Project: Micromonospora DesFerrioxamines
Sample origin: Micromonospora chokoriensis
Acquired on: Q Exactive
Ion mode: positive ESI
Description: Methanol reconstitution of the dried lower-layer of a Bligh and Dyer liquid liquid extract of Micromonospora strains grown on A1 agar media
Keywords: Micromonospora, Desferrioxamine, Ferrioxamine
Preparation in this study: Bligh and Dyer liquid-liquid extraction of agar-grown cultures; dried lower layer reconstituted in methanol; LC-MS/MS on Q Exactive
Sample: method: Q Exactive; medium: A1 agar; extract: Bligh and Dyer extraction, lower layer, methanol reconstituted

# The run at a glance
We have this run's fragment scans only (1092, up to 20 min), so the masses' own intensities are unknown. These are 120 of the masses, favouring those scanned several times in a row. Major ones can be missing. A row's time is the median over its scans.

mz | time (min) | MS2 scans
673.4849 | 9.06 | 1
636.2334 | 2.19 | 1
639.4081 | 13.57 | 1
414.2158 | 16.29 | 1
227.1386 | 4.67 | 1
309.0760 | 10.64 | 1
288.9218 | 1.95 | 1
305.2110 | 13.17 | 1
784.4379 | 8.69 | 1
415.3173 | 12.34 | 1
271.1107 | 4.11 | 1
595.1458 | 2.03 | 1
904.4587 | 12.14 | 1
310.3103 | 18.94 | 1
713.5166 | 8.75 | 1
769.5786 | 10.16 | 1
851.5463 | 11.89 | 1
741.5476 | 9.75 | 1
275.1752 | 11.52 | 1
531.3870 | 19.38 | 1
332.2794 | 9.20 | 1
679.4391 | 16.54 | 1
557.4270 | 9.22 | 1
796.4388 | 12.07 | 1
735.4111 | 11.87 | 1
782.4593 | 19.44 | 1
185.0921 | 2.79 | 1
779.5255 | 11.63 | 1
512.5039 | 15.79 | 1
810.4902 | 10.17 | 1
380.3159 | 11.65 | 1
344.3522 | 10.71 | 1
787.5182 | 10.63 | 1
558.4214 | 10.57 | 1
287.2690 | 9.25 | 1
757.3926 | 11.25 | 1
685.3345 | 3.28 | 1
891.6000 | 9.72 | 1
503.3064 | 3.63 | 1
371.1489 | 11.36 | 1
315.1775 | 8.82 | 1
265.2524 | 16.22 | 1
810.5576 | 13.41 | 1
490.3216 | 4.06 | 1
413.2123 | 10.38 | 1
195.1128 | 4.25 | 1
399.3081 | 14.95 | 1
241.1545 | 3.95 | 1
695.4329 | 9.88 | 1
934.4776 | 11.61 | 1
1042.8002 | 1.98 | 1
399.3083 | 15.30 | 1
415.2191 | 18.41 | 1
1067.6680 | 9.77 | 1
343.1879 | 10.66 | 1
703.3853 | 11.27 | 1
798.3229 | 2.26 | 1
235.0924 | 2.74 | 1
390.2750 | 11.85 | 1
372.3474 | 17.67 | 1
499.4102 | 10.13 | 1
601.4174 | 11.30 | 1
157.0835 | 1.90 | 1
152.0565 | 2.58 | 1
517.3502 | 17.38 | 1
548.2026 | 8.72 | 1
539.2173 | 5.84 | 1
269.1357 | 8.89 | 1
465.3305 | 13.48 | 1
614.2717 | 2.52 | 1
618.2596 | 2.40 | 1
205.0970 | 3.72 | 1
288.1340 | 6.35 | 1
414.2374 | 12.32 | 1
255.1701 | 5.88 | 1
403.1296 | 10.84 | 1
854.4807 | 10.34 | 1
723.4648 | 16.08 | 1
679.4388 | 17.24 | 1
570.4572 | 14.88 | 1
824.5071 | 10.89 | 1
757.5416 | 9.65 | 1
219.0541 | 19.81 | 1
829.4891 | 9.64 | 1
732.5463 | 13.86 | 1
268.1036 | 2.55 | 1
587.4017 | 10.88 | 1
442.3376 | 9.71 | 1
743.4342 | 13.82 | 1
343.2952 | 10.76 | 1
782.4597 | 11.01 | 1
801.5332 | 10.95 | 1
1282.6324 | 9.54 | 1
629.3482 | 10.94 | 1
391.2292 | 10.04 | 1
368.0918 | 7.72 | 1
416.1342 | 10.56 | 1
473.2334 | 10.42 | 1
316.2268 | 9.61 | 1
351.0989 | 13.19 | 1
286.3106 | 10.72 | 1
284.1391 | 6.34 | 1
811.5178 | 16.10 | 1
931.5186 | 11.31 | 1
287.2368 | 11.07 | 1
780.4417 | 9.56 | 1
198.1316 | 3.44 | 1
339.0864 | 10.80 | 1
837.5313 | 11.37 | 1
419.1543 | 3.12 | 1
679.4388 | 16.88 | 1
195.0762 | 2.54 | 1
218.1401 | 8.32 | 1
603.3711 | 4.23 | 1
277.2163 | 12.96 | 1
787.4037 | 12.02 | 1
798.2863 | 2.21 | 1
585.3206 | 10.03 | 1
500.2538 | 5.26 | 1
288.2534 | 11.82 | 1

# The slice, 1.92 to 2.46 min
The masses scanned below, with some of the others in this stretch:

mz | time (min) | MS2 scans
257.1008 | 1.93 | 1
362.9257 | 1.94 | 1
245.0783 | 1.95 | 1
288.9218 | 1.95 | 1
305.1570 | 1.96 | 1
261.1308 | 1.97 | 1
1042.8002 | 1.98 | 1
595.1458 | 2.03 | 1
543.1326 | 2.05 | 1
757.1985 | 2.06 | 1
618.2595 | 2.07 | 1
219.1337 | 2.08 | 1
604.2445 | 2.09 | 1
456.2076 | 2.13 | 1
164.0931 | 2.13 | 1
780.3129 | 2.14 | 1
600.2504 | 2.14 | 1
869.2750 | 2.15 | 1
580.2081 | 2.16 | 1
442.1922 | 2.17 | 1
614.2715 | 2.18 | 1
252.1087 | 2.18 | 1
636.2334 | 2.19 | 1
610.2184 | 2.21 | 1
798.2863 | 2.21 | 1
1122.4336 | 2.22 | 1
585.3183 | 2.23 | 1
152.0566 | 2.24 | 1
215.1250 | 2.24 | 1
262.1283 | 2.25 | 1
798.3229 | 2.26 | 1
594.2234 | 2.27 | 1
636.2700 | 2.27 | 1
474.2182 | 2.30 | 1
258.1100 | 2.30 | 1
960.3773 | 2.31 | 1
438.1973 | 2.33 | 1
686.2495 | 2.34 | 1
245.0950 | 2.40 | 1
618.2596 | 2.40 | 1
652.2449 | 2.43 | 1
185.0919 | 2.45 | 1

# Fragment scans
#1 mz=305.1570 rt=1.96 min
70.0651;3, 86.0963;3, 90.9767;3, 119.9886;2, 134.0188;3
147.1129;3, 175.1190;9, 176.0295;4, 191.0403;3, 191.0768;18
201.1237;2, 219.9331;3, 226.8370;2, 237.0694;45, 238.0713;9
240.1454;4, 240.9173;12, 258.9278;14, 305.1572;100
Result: Fragments with one fitting formula: 147.1129 C6H15N2O2+, 86.0963 C5H12N+, 70.0651 C4H8N+.

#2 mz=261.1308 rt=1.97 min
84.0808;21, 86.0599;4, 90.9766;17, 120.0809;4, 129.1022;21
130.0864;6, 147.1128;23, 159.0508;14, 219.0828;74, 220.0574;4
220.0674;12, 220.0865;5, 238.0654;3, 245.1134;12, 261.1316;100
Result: Fragments with one fitting formula: 130.0864 C6H12NO2+, 129.1022 C6H13N2O+, 84.0808 C5H10N+. Often a marker: 84.0808 (lysine or pipecolate immonium); isomers are possible.

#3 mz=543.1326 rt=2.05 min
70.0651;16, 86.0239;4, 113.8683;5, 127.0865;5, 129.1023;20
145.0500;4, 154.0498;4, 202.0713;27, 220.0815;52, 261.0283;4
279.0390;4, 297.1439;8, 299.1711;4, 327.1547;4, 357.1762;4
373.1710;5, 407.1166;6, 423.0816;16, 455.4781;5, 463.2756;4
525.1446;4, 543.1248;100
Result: Fragments with one fitting formula: 154.0498 C7H8NO3+, 129.1023 C6H13N2O+, 127.0865 C6H11N2O+, 86.0239 C3H4NO2+, 70.0651 C4H8N+. Often a marker: 70.0651 (proline immonium); isomers are possible.

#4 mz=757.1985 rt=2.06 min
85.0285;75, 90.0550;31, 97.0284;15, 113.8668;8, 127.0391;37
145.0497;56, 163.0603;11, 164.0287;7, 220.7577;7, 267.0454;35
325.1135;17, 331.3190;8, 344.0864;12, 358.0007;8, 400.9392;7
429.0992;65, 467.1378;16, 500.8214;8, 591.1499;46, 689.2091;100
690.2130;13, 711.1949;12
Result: Precursor loses CH2O2 to 711.1949. Fragments with one fitting formula: 163.0603 C6H11O5+, 145.0497 C6H9O4+, 127.0391 C6H7O3+, 97.0284 C5H5O2+, 90.0550 C3H8NO2+, 85.0285 C4H5O2+. Formula candidates: C37H33N4O14+, score 0.41.

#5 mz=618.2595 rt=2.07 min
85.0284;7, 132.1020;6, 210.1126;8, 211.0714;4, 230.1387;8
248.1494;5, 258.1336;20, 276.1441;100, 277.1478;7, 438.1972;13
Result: Likely formula C24H43NO17 ([M+H]+, ion C24H44NO17+).
Peak formulas, by exact mass: 438.1972 = C18H32NO11+; 276.1441 = C12H22NO6+; 258.1336 = C12H20NO5+; 248.1494 = C11H22NO5+; 230.1387 = C11H20NO4+; 210.1126 = C11H16NO3+; 132.1020 = C6H14NO2+; 85.0284 = C4H5O2+

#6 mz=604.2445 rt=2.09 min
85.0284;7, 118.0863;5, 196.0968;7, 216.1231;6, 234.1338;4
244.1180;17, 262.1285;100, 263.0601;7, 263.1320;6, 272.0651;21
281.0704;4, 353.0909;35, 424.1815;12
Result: Likely formula C23H41NO17 ([M+H]+, ion C23H42NO17+).
Peak formulas, by exact mass: 424.1815 = C17H30NO11+; 263.0601 = C6H15O11+; 262.1285 = C11H20NO6+; 244.1180 = C11H18NO5+; 234.1338 = C10H20NO5+; 216.1231 = C10H18NO4+; 196.0968 = C10H14NO3+; 118.0863 = C5H12NO2+; 85.0284 = C4H5O2+

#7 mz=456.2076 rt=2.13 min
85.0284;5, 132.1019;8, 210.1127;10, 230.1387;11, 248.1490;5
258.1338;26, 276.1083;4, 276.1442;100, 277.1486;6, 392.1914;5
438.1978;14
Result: Composition C18H34NO12+; not identified further.
Peak formulas, by exact mass: 438.1978 = C18H32NO11+; 392.1914 = C17H30NO9+; 276.1442 = C12H22NO6+; 276.1083 = C11H18NO7+; 258.1338 = C12H20NO5+; 248.1490 = C11H22NO5+; 230.1387 = C11H20NO4+; 210.1127 = C11H16NO3+; 132.1019 = C6H14NO2+; 85.0284 = C4H5O2+

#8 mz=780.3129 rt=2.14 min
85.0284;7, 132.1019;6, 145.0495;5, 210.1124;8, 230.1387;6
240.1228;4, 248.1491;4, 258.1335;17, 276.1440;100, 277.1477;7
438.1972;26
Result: Likely formula C30H53NO22 ([M+H]+, ion C30H54NO22+).
Peak formulas, by exact mass: 438.1972 = C18H32NO11+; 276.1440 = C12H22NO6+; 258.1335 = C12H20NO5+; 248.1491 = C11H22NO5+; 240.1228 = C12H18NO4+; 230.1387 = C11H20NO4+; 210.1124 = C11H16NO3+; 145.0495 = C6H9O4+; 132.1019 = C6H14NO2+; 85.0284 = C4H5O2+

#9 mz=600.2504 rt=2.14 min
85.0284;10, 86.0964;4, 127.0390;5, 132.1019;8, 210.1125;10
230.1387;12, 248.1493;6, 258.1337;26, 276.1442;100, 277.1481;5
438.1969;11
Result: Composition C24H42NO16+; not identified further.
Peak formulas, by exact mass: 438.1969 = C18H32NO11+; 276.1442 = C12H22NO6+; 258.1337 = C12H20NO5+; 248.1493 = C11H22NO5+; 230.1387 = C11H20NO4+; 210.1125 = C11H16NO3+; 132.1019 = C6H14NO2+; 127.0390 = C6H7O3+; 86.0964 = C5H12N+; 85.0284 = C4H5O2+

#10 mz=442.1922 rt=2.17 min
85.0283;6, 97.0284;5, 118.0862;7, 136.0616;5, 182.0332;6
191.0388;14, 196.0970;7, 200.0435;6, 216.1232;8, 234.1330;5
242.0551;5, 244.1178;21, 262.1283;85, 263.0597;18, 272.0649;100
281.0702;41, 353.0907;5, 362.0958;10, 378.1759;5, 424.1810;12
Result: Likely formula C17H31NO12 ([M+H]+, ion C17H32NO12+).

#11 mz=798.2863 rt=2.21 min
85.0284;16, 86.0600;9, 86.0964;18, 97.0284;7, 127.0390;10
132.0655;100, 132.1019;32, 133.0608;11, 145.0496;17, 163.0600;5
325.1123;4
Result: Fragments with one fitting formula: 145.0496 C6H9O4+, 132.1019 C6H14NO2+, 132.0655 C5H10NO3+, 127.0390 C6H7O3+, 97.0284 C5H5O2+, 86.0964 C5H12N+, 86.0600 C4H8NO+, 85.0284 C4H5O2+. Often a marker: 86.0964 (leucine or isoleucine immonium); isomers are possible.

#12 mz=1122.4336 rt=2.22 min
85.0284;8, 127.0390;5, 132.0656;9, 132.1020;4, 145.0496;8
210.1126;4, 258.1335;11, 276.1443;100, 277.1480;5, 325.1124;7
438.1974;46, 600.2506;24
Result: Fragments with one fitting formula: 145.0496 C6H9O4+, 132.0656 C5H10NO3+, 127.0390 C6H7O3+, 85.0284 C4H5O2+.

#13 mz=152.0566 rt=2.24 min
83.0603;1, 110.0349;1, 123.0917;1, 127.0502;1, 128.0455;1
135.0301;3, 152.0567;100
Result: Composition C5H6N5O+; not identified further. This scan alone may not settle the call.
Peak formulas, by exact mass: 152.0567 = C5H6N5O+ (precursor); 135.0301 = C5H3N4O+; 110.0349 = C4H4N3O+

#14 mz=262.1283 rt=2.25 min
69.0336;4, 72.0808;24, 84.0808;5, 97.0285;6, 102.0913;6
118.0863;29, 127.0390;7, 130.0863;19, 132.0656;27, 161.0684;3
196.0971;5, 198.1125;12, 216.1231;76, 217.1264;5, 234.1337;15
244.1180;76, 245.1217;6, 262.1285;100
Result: Composition C11H20NO6+; not identified further. Class: Carboxylic acids and derivatives.
Peak formulas, by exact mass: 262.1285 = C11H20NO6+ (precursor); 244.1180 = C11H18NO5+; 234.1337 = C10H20NO5+; 216.1231 = C10H18NO4+; 198.1125 = C10H16NO3+; 196.0971 = C10H14NO3+; 132.0656 = C5H10NO3+; 130.0863 = C6H12NO2+; 127.0390 = C6H7O3+; 118.0863 = C5H12NO2+; 102.0913 = C5H12NO+; 97.0285 = C5H5O2+; 84.0808 = C5H10N+; 72.0808 = C4H10N+; 69.0336 = C4H5O+

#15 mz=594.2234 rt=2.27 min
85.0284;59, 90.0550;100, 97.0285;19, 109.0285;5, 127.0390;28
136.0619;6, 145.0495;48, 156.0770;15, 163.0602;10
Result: Composition C21H40NO18+; not identified further.
Peak formulas, by exact mass: 163.0602 = C6H11O5+; 145.0495 = C6H9O4+; 127.0390 = C6H7O3+; 109.0285 = C6H5O2+; 97.0285 = C5H5O2+; 85.0284 = C4H5O2+

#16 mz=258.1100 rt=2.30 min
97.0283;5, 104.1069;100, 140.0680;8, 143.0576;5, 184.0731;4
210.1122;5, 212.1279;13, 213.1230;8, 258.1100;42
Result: C8H20NO6P, [M+H]+: Glycero-3-phosphocholine or an isomer (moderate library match). C[N+](C)(C)CCOP(=O)([O-])OCC(O)CO.
Peak formulas, by exact mass: 258.1100 = C8H21NO6P+ (precursor); 184.0731 = C5H15NO4P+; 104.1069 = C5H14NO+

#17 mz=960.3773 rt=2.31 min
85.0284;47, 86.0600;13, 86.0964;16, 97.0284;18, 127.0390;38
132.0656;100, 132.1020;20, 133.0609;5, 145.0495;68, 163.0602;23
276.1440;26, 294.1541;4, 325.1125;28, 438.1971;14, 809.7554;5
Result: Fragments with one fitting formula: 163.0602 C6H11O5+, 145.0495 C6H9O4+, 132.1020 C6H14NO2+, 132.0656 C5H10NO3+, 127.0390 C6H7O3+, 97.0284 C5H5O2+, 86.0964 C5H12N+, 86.0600 C4H8NO+, 85.0284 C4H5O2+. Often a marker: 163.0602 (hexose oxonium), 86.0964 (leucine or isoleucine immonium); isomers are possible.

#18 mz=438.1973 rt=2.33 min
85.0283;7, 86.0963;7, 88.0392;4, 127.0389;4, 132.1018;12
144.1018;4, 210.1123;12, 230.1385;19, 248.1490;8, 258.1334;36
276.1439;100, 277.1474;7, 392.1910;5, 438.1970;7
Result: Composition C18H32NO11+; not identified further.
Peak formulas, by exact mass: 438.1970 = C18H32NO11+ (precursor); 392.1910 = C17H30NO9+; 276.1439 = C12H22NO6+; 258.1334 = C12H20NO5+; 248.1490 = C11H22NO5+; 230.1385 = C11H20NO4+; 210.1123 = C11H16NO3+; 144.1018 = C7H14NO2+; 132.1018 = C6H14NO2+; 127.0389 = C6H7O3+; 88.0392 = C3H6NO2+; 86.0963 = C5H12N+; 85.0283 = C4H5O2+

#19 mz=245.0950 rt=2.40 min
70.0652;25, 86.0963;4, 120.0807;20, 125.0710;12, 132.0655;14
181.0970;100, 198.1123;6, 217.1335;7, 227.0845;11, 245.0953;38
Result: Likely formula C10H16N2O3S ([M+H]+, ion C10H17N2O3S+). Class: Carboxylic acids and derivatives.
Peak formulas, by exact mass: 245.0953 = C10H17N2O3S+ (precursor); 227.0845 = C10H15N2O2S+; 198.1123 = C10H16NO3+; 181.0970 = C9H13N2O2+; 132.0655 = C5H10NO3+; 125.0710 = C6H9N2O+; 120.0807 = C8H10N+; 86.0963 = C5H12N+; 70.0652 = C4H8N+
Ranked candidates for C10H16N2O3S [M+H]+: Cyclo(L-Pro-OMet), C[S+]([O-])CCC1NC(=O)C2CCCN2C1=O: 0.33; other: 0.67

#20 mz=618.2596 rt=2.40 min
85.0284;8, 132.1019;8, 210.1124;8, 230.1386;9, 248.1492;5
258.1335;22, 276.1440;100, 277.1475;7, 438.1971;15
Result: Likely formula C24H43NO17 ([M+H]+, ion C24H44NO17+).
Peak formulas, by exact mass: 438.1971 = C18H32NO11+; 276.1440 = C12H22NO6+; 258.1335 = C12H20NO5+; 248.1492 = C11H22NO5+; 230.1386 = C11H20NO4+; 210.1124 = C11H16NO3+; 132.1019 = C6H14NO2+; 85.0284 = C4H5O2+

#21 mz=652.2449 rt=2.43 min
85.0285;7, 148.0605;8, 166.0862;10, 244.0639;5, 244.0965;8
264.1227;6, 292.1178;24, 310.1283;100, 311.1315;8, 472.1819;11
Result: Composition C27H42NO17+; not identified further.
Peak formulas, by exact mass: 472.1819 = C21H30NO11+; 310.1283 = C15H20NO6+; 292.1178 = C15H18NO5+; 264.1227 = C14H18NO4+; 244.0965 = C14H14NO3+; 166.0862 = C9H12NO2+; 148.0605 = C5H10NO4+; 85.0285 = C4H5O2+

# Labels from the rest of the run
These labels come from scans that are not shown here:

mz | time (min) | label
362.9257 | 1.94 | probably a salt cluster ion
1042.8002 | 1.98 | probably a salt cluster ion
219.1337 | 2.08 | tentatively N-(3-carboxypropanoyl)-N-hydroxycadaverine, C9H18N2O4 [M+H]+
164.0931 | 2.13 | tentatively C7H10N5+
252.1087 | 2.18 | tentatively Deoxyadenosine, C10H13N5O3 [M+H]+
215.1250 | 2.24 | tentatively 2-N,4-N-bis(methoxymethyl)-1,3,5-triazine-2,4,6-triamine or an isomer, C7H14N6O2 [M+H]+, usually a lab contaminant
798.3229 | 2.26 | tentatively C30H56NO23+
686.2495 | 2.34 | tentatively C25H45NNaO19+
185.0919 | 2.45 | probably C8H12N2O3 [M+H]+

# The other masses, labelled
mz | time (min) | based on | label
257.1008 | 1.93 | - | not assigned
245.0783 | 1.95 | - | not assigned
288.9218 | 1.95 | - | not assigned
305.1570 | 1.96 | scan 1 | not assigned
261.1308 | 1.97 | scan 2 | not assigned
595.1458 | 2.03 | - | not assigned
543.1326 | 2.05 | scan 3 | not assigned
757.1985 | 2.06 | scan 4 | not assigned
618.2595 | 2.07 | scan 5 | probably C24H43NO17 [M+H]+
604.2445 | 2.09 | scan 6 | probably C23H41NO17 [M+H]+
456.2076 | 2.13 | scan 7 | C18H34NO12+
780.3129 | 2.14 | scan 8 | probably C30H53NO22 [M+H]+
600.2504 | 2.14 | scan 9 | C24H42NO16+
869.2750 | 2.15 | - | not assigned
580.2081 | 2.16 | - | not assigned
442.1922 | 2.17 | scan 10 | probably C17H31NO12 [M+H]+
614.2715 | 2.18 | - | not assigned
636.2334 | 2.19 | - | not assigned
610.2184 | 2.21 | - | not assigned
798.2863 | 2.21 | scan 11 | not assigned
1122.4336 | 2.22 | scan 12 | not assigned
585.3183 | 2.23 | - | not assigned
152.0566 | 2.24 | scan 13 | probably C5H6N5O+
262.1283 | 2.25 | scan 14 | C11H20NO6+
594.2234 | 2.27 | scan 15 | C21H40NO18+
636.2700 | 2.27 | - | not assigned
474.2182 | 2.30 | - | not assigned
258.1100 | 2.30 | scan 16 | tentatively Glycero-3-phosphocholine or an isomer, C8H20NO6P [M+H]+
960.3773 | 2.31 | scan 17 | not assigned
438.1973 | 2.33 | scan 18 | C18H32NO11+
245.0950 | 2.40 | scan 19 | probably C10H16N2O3S [M+H]+
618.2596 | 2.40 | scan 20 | probably C24H43NO17 [M+H]+
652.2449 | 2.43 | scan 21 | C27H42NO17+